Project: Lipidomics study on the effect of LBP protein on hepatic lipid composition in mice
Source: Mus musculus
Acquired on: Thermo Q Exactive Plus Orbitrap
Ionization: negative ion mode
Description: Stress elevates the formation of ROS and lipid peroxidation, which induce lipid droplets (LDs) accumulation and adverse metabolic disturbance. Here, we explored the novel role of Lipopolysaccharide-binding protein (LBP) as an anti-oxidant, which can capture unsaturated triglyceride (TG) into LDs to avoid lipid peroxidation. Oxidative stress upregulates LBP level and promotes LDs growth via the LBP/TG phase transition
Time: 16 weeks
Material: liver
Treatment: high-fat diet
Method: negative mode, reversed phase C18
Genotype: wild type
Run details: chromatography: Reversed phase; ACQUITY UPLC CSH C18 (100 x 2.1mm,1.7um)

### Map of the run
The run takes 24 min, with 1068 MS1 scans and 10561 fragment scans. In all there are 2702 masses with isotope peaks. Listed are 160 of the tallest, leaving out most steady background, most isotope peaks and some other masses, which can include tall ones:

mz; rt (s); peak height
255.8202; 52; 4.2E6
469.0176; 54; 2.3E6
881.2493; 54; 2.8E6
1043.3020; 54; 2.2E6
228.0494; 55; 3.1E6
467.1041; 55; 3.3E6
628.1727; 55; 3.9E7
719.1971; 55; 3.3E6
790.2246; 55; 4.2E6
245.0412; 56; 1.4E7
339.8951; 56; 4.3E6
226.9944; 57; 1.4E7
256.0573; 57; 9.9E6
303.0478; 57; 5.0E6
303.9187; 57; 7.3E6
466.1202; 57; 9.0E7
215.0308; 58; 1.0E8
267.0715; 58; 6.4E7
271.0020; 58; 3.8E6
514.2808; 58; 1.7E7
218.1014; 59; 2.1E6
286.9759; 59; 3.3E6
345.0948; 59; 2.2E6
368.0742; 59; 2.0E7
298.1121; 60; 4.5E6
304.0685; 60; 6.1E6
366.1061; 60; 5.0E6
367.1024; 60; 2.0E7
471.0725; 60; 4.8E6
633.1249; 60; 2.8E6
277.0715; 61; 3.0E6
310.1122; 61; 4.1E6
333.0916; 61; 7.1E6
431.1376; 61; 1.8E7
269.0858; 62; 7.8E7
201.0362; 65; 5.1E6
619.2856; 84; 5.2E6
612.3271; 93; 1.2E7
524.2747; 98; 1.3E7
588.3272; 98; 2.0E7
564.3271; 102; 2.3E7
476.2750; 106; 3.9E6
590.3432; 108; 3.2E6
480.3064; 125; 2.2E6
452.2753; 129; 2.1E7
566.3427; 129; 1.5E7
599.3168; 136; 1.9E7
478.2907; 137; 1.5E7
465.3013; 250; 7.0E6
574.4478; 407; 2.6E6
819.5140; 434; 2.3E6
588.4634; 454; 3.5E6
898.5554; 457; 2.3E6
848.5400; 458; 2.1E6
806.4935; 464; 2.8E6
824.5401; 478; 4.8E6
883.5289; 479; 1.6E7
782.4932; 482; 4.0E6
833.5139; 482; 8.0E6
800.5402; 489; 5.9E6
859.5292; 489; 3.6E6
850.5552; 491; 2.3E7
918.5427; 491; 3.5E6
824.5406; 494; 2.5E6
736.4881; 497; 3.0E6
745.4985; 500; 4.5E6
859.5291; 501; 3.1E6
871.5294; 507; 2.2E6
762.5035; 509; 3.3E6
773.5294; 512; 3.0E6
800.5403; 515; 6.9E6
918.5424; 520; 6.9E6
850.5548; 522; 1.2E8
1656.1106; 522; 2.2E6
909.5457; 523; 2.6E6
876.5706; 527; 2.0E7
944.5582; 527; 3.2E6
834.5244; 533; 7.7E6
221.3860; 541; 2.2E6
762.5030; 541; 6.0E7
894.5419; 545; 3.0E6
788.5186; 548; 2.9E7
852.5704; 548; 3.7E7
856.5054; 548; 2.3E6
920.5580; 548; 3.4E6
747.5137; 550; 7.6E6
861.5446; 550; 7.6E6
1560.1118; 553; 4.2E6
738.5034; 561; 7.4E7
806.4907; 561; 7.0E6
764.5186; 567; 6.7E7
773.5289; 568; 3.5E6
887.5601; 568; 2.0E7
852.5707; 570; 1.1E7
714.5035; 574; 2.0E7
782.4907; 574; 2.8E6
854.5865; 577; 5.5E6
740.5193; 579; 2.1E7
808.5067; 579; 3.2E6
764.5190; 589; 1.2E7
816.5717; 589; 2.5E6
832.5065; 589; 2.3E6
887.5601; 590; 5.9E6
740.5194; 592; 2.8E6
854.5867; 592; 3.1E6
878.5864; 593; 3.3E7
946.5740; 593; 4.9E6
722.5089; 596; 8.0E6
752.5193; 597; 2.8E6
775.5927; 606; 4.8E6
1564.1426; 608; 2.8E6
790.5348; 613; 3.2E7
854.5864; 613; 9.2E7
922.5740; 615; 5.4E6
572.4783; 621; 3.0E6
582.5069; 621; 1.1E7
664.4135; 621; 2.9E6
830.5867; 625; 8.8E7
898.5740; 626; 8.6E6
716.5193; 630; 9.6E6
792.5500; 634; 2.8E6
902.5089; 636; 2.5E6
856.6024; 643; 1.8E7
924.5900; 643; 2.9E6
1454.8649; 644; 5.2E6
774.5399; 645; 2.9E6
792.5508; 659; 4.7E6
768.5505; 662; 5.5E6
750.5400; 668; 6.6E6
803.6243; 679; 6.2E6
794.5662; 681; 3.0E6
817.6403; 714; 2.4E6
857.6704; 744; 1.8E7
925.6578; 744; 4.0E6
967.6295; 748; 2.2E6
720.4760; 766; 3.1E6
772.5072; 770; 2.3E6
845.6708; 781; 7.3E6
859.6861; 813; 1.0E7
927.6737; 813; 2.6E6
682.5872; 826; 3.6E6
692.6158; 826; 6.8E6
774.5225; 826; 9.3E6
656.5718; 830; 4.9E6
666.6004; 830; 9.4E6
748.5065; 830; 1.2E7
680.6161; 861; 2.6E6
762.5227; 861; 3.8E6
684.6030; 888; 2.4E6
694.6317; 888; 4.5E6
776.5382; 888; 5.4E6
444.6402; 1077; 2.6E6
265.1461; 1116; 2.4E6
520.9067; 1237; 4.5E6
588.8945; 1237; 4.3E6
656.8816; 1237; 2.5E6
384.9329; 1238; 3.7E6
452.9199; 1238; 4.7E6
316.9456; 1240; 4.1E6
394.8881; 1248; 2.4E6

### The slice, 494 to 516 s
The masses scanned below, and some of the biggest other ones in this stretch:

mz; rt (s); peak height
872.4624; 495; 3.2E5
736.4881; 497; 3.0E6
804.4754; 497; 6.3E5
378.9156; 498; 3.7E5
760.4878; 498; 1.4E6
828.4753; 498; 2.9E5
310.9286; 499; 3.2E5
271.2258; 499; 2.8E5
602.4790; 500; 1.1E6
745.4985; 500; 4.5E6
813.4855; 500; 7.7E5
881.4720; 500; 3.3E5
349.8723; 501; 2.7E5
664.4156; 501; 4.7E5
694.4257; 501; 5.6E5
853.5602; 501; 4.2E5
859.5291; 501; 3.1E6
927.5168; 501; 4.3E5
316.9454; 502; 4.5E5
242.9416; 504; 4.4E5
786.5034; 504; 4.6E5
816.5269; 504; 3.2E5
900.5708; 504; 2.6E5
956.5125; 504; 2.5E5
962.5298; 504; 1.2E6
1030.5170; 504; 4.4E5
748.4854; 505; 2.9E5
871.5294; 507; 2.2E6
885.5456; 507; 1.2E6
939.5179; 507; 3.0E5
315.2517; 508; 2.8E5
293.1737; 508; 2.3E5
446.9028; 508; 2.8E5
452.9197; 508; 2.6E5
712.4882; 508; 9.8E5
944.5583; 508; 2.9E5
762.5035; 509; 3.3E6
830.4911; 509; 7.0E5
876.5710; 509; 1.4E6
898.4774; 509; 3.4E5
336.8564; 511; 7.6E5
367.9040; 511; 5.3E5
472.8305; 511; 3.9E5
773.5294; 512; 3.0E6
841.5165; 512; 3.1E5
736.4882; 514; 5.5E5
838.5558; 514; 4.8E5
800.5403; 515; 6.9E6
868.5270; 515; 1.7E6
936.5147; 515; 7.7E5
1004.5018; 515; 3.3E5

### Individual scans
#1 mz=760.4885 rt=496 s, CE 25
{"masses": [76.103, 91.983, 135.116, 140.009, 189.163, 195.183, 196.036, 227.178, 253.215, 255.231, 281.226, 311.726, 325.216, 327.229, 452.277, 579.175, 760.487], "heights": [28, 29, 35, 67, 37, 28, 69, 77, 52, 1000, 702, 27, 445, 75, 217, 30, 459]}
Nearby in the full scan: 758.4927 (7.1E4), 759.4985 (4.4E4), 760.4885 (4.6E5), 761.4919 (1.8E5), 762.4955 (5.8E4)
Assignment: Likely formula C43H72NO8P ([M-H]-, ion C43H71NO8P-).
Peaks: 760.487 C43H71NO8P- (precursor); 452.277 C28H38NO4-; 325.216 C22H29O2-; 281.226 C21H29-; 255.231 C16H31O2-; 253.215 C16H29O2-; 196.036 C5H11NO5P-

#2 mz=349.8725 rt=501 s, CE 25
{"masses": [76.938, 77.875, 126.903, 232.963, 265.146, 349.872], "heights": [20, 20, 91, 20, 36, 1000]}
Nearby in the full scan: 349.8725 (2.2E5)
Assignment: Reads as inorganic or metal-containing ion.

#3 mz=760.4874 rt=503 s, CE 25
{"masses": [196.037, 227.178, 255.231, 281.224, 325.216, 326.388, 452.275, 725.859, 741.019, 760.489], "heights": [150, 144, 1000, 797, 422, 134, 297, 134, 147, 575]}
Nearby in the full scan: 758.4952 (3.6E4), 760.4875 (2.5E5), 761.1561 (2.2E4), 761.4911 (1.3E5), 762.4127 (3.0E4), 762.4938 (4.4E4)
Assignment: Likely formula C43H72NO8P ([M-H]-, ion C43H71NO8P-).
Peaks: 760.489 C43H71NO8P- (precursor); 452.275 C21H43NO7P-; 281.224 C14H34O3P-; 255.231 C16H31O2-; 227.178 C17H23-; 196.037 C5H11NO5P-

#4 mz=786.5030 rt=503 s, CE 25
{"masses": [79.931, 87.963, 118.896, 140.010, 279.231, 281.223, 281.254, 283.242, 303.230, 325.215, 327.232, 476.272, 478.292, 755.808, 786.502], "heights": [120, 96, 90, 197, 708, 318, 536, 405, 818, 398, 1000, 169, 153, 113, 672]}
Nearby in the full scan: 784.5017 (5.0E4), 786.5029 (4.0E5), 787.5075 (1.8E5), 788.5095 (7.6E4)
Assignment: PE 40:8, C45H74NO8P, [M-H]-; phosphatidylethanolamine by its class-specific fragments.
Peaks: 786.502 C45H73NO8P- (precursor); 478.292 C30H40NO4-; 325.215 C22H29O2-; 303.230 C20H31O2-; 283.242 C21H31-; 281.223 C14H34O3P-; 279.231 C18H31O2-; 140.010 C2H7NO4P-

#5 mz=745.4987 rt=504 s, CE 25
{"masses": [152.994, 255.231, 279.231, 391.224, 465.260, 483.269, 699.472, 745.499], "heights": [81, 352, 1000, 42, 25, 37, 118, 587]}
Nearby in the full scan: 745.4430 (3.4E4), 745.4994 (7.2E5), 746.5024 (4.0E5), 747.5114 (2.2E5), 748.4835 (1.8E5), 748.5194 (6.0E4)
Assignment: [M-H]- of PG 16:0_18:2, C40H75O10P (rule-based lipid annotation).
Peaks: 745.499 C40H74O10P- (precursor); 279.231 C18H31O2-; 255.231 C16H31O2-; 152.994 C3H6O5P-

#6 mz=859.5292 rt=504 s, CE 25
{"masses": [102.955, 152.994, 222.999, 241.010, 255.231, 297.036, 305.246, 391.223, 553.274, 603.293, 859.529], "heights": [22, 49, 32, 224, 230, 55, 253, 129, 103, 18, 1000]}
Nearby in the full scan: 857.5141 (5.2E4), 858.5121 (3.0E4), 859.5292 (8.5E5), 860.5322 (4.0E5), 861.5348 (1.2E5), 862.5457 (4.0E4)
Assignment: [M-H]- of PI 16:0_20:3, C45H81O13P (rule-based lipid annotation). Chain lengths come from the fragments; sn-positions and double-bond positions are open.
Peaks: 859.529 C45H80O13P- (precursor); 553.274 C25H46O11P-; 391.223 C19H36O6P-; 305.246 C20H33O2-; 297.036 C9H14O9P-; 255.231 C16H31O2-; 241.010 C6H10O8P-; 222.999 C6H8O7P-; 152.994 C3H6O5P-

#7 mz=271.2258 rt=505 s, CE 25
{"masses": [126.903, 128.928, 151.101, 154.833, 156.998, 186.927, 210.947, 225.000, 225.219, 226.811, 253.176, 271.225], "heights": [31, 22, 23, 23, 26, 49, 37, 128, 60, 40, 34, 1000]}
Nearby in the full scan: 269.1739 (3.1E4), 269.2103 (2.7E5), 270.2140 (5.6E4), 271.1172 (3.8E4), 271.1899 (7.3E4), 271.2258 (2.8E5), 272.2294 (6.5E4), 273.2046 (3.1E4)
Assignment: Tentative composition C16H31O3-.

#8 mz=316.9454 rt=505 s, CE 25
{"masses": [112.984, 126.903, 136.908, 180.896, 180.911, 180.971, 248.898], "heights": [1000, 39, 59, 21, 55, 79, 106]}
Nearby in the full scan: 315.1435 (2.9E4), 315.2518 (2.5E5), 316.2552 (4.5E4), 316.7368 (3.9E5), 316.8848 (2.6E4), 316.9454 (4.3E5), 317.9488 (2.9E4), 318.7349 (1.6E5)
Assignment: Reads as inorganic or metal-containing ion.

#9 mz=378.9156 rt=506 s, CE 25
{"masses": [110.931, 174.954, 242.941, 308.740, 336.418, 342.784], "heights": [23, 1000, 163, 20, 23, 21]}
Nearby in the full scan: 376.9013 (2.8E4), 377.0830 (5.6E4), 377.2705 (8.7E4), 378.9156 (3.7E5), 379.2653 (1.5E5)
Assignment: Reads as inorganic or metal-containing ion.

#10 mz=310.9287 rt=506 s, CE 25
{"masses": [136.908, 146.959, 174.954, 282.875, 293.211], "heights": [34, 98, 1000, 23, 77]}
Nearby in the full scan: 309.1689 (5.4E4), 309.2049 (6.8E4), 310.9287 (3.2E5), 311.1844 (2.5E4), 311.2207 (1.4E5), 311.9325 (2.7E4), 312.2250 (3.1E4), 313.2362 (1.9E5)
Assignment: Reads as inorganic or metal-containing ion.

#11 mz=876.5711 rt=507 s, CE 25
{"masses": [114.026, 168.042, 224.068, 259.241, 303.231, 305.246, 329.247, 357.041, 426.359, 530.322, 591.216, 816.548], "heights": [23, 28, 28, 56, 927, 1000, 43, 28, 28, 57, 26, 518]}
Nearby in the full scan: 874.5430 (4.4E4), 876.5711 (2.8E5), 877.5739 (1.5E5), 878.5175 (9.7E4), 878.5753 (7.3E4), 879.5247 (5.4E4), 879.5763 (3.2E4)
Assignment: The fragments point to phosphatidylcholine: PC 20:3_20:4, C48H82NO8P, [M+HCOO]-.
Peaks: 816.548 C47H79NO8P-; 530.322 C27H49NO7P-; 305.246 C20H33O2-; 303.231 C20H31O2-; 259.241 C19H31-

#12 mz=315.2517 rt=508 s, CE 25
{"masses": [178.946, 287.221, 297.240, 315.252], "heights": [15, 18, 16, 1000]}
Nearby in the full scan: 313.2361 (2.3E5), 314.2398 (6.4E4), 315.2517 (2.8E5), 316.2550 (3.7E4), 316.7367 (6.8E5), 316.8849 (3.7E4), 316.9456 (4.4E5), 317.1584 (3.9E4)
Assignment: Likely formula C18H36O4 ([M-H]-, ion C18H35O4-).

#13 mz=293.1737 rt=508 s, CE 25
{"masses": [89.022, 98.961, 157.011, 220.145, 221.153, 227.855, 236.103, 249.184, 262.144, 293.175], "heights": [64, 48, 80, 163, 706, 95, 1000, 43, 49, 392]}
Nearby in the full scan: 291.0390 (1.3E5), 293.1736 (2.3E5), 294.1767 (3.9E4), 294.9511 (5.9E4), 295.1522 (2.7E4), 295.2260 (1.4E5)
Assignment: Likely formula C17H26O4 ([M-H]-, ion C17H25O4-).
Ranked candidates for C17H26O4 [M-H]-: CC(C)(C)C1=CC(O)(CCC(=O)O)C=C(C(C)(C)C)C1=O: 36%; CCOC(=O)C1=CC(O)(C(C)(C)C)C(=O)C(C(C)(C)C)=C1: 4%; (3,5-ditert-butyl-4-hydroxyphenyl) 3-hydroxypropanoate, CC(C)(C)c1cc(OC(=O)CCO)cc(C(C)(C)C)c1O: 4%; something else: 56%
Peaks: 293.175 C17H25O4- (precursor); 249.184 C16H25O2-; 236.103 C13H16O4-•; 221.153 C14H21O2-; 220.145 C14H20O2-•

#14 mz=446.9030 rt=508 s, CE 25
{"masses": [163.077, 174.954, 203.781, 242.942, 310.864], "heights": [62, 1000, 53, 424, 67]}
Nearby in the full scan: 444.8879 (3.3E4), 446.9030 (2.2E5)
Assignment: Reads as inorganic or metal-containing ion.

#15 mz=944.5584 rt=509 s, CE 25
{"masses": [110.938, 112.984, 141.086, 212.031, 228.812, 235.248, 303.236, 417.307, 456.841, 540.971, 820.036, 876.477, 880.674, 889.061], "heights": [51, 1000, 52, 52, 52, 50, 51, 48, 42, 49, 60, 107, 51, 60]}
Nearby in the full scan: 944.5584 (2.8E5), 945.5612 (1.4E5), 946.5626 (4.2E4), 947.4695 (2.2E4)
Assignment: Comes out with scan 11, and together they fit one molecule, C48H82NO8P, as [M+HCOO]- there and [M+HCOO+HCOONa]- here. So this ion is probably C50H84NNaO12P-.
Peaks: 417.307 C21H47NaO4P-; 112.984 C2H2NaO4-

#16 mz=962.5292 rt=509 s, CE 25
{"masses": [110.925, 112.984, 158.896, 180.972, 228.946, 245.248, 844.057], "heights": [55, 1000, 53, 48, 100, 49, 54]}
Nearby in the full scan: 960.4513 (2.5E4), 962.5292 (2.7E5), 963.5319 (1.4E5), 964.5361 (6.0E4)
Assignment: Tentative composition C49H82NNaO14P-. This ion alone may not settle the call.
Peaks: 112.984 C2H2NaO4-

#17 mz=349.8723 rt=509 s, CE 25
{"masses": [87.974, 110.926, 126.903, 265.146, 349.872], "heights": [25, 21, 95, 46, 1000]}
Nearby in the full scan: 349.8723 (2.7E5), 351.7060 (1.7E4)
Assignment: Reads as inorganic or metal-containing ion.

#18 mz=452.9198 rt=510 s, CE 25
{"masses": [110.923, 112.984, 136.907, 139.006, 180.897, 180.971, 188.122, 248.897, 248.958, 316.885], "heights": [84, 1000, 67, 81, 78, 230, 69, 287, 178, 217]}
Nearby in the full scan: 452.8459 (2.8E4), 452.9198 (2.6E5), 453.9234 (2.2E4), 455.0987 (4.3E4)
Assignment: Reads as inorganic or metal-containing ion.

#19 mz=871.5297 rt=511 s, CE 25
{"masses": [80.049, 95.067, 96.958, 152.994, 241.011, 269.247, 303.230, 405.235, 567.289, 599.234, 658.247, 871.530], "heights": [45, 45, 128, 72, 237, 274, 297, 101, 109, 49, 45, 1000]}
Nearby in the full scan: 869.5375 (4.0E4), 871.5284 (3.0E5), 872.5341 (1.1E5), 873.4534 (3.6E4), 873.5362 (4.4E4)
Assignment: [M-H]- of PI 17:0_20:4, C46H81O13P (rule-based lipid annotation).
Peaks: 871.530 C46H80O13P- (precursor); 567.289 C26H48O11P-; 303.230 C20H31O2-; 269.247 C17H33O2-; 241.011 C6H10O8P-; 152.994 C3H6O5P-

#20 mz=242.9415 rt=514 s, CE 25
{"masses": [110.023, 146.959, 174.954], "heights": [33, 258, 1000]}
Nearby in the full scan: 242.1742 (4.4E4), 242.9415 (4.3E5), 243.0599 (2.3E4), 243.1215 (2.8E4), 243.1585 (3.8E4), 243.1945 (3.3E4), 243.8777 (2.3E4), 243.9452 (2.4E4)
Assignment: Reads as inorganic or metal-containing ion.

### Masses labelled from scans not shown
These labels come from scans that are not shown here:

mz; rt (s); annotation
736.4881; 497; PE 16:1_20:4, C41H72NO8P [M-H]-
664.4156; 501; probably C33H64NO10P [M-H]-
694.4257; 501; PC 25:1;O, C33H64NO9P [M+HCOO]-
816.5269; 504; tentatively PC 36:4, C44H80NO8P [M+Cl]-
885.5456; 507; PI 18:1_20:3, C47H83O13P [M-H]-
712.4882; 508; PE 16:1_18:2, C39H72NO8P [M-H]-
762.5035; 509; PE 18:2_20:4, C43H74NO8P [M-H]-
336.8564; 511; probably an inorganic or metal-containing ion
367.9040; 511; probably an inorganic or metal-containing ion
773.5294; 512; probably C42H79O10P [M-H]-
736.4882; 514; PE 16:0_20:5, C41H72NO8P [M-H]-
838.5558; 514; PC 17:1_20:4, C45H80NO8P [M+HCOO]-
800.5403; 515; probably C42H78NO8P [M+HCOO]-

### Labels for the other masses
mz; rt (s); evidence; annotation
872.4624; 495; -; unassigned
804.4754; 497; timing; probably [M-H+HCOONa]- of the molecule that gives 736.4881 (PE 16:1_20:4)
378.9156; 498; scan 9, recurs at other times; probably an inorganic or metal-containing ion (perhaps background, or a peak's tail)
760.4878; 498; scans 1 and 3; probably C43H72NO8P [M-H]-
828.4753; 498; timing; probably [M-H+HCOONa]- of the molecule that gives 760.4878 (C43H72NO8P)
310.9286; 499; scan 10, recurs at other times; probably an inorganic or metal-containing ion (perhaps background, or a peak's tail)
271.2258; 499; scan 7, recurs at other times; tentatively C16H31O3- (perhaps background, or a peak's tail)
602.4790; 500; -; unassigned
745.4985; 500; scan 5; PG 16:0_18:2 or its isomer BMP, C40H75O10P [M-H]-
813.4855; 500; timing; probably [M-H+HCOONa]- of the molecule that gives 745.4985 (PG 16:0_18:2 or its isomer BMP)
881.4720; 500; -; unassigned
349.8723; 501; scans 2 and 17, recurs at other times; probably an inorganic or metal-containing ion (perhaps background, or a peak's tail)
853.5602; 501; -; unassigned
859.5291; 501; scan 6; PI 16:0_20:3, C45H81O13P [M-H]-
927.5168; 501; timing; probably [M-H+HCOONa]- of the molecule that gives 859.5291 (PI 16:0_20:3)
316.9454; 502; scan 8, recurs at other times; probably an inorganic or metal-containing ion (perhaps background, or a peak's tail)
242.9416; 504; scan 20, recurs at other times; probably an inorganic or metal-containing ion (perhaps background, or a peak's tail)
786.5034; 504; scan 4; PE 40:8, C45H74NO8P [M-H]-
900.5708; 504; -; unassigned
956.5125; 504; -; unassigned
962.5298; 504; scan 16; tentatively C49H82NNaO14P-
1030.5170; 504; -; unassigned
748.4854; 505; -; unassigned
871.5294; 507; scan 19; PI 17:0_20:4, C46H81O13P [M-H]-
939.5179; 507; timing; probably [M-H+HCOONa]- of the molecule that gives 871.5294 (PI 17:0_20:4)
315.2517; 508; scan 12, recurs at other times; probably C18H36O4 [M-H]- (perhaps background, or a peak's tail)
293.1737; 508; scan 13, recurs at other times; probably C17H26O4 [M-H]- (perhaps background, or a peak's tail)
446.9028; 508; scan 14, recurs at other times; probably an inorganic or metal-containing ion (perhaps background, or a peak's tail)
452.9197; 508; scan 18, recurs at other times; probably an inorganic or metal-containing ion (perhaps background, or a peak's tail)
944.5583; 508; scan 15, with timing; probably [M+HCOO+HCOONa]- of the molecule that gives 876.5710 (PC 20:3_20:4)
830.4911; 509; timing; probably [M-H+HCOONa]- of the molecule that gives 762.5035 (PE 18:2_20:4)
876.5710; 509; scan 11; PC 20:3_20:4, C48H82NO8P [M+HCOO]-
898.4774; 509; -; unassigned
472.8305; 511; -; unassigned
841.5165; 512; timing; probably [M-H+HCOONa]- of the molecule that gives 773.5294 (C42H79O10P)
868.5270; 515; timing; probably [M+HCOO+HCOONa]- of the molecule that gives 800.5403 (C42H78NO8P)
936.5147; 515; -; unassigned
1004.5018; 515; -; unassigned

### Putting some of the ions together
- At 497 s, 2 masses probably come from one molecule, PE 16:1_20:4 (C41H72NO8P): 736.4881 [M-H]- and 804.4754 [M-H+HCOONa]-.
- At 498 s, 2 masses probably come from one molecule, C43H72NO8P: 760.4878 [M-H]- and 828.4753 [M-H+HCOONa]-.
- At 500 s, 2 masses probably come from one molecule, PG 16:0_18:2 or its isomer BMP (C40H75O10P): 745.4985 [M-H]- and 813.4855 [M-H+HCOONa]-.
- At 501 s, 2 masses probably come from one molecule, PI 16:0_20:3 (C45H81O13P): 859.5291 [M-H]- and 927.5168 [M-H+HCOONa]-.
- At 507 s, 2 masses probably come from one molecule, PI 17:0_20:4 (C46H81O13P): 871.5294 [M-H]- and 939.5179 [M-H+HCOONa]-.
- At 509 s, 2 masses probably come from one molecule, PC 20:3_20:4 (C48H82NO8P): 876.5710 [M+HCOO]- and 944.5583 [M+HCOO+HCOONa]-.
- At 509 s, 2 masses probably come from one molecule, PE 18:2_20:4 (C43H74NO8P): 762.5035 [M-H]- and 830.4911 [M-H+HCOONa]-.
- At 512 s, 2 masses probably come from one molecule, C42H79O10P: 773.5294 [M-H]- and 841.5165 [M-H+HCOONa]-.
- At 515 s, 2 masses probably come from one molecule, C42H78NO8P: 800.5403 [M+HCOO]- and 868.5270 [M+HCOO+HCOONa]-.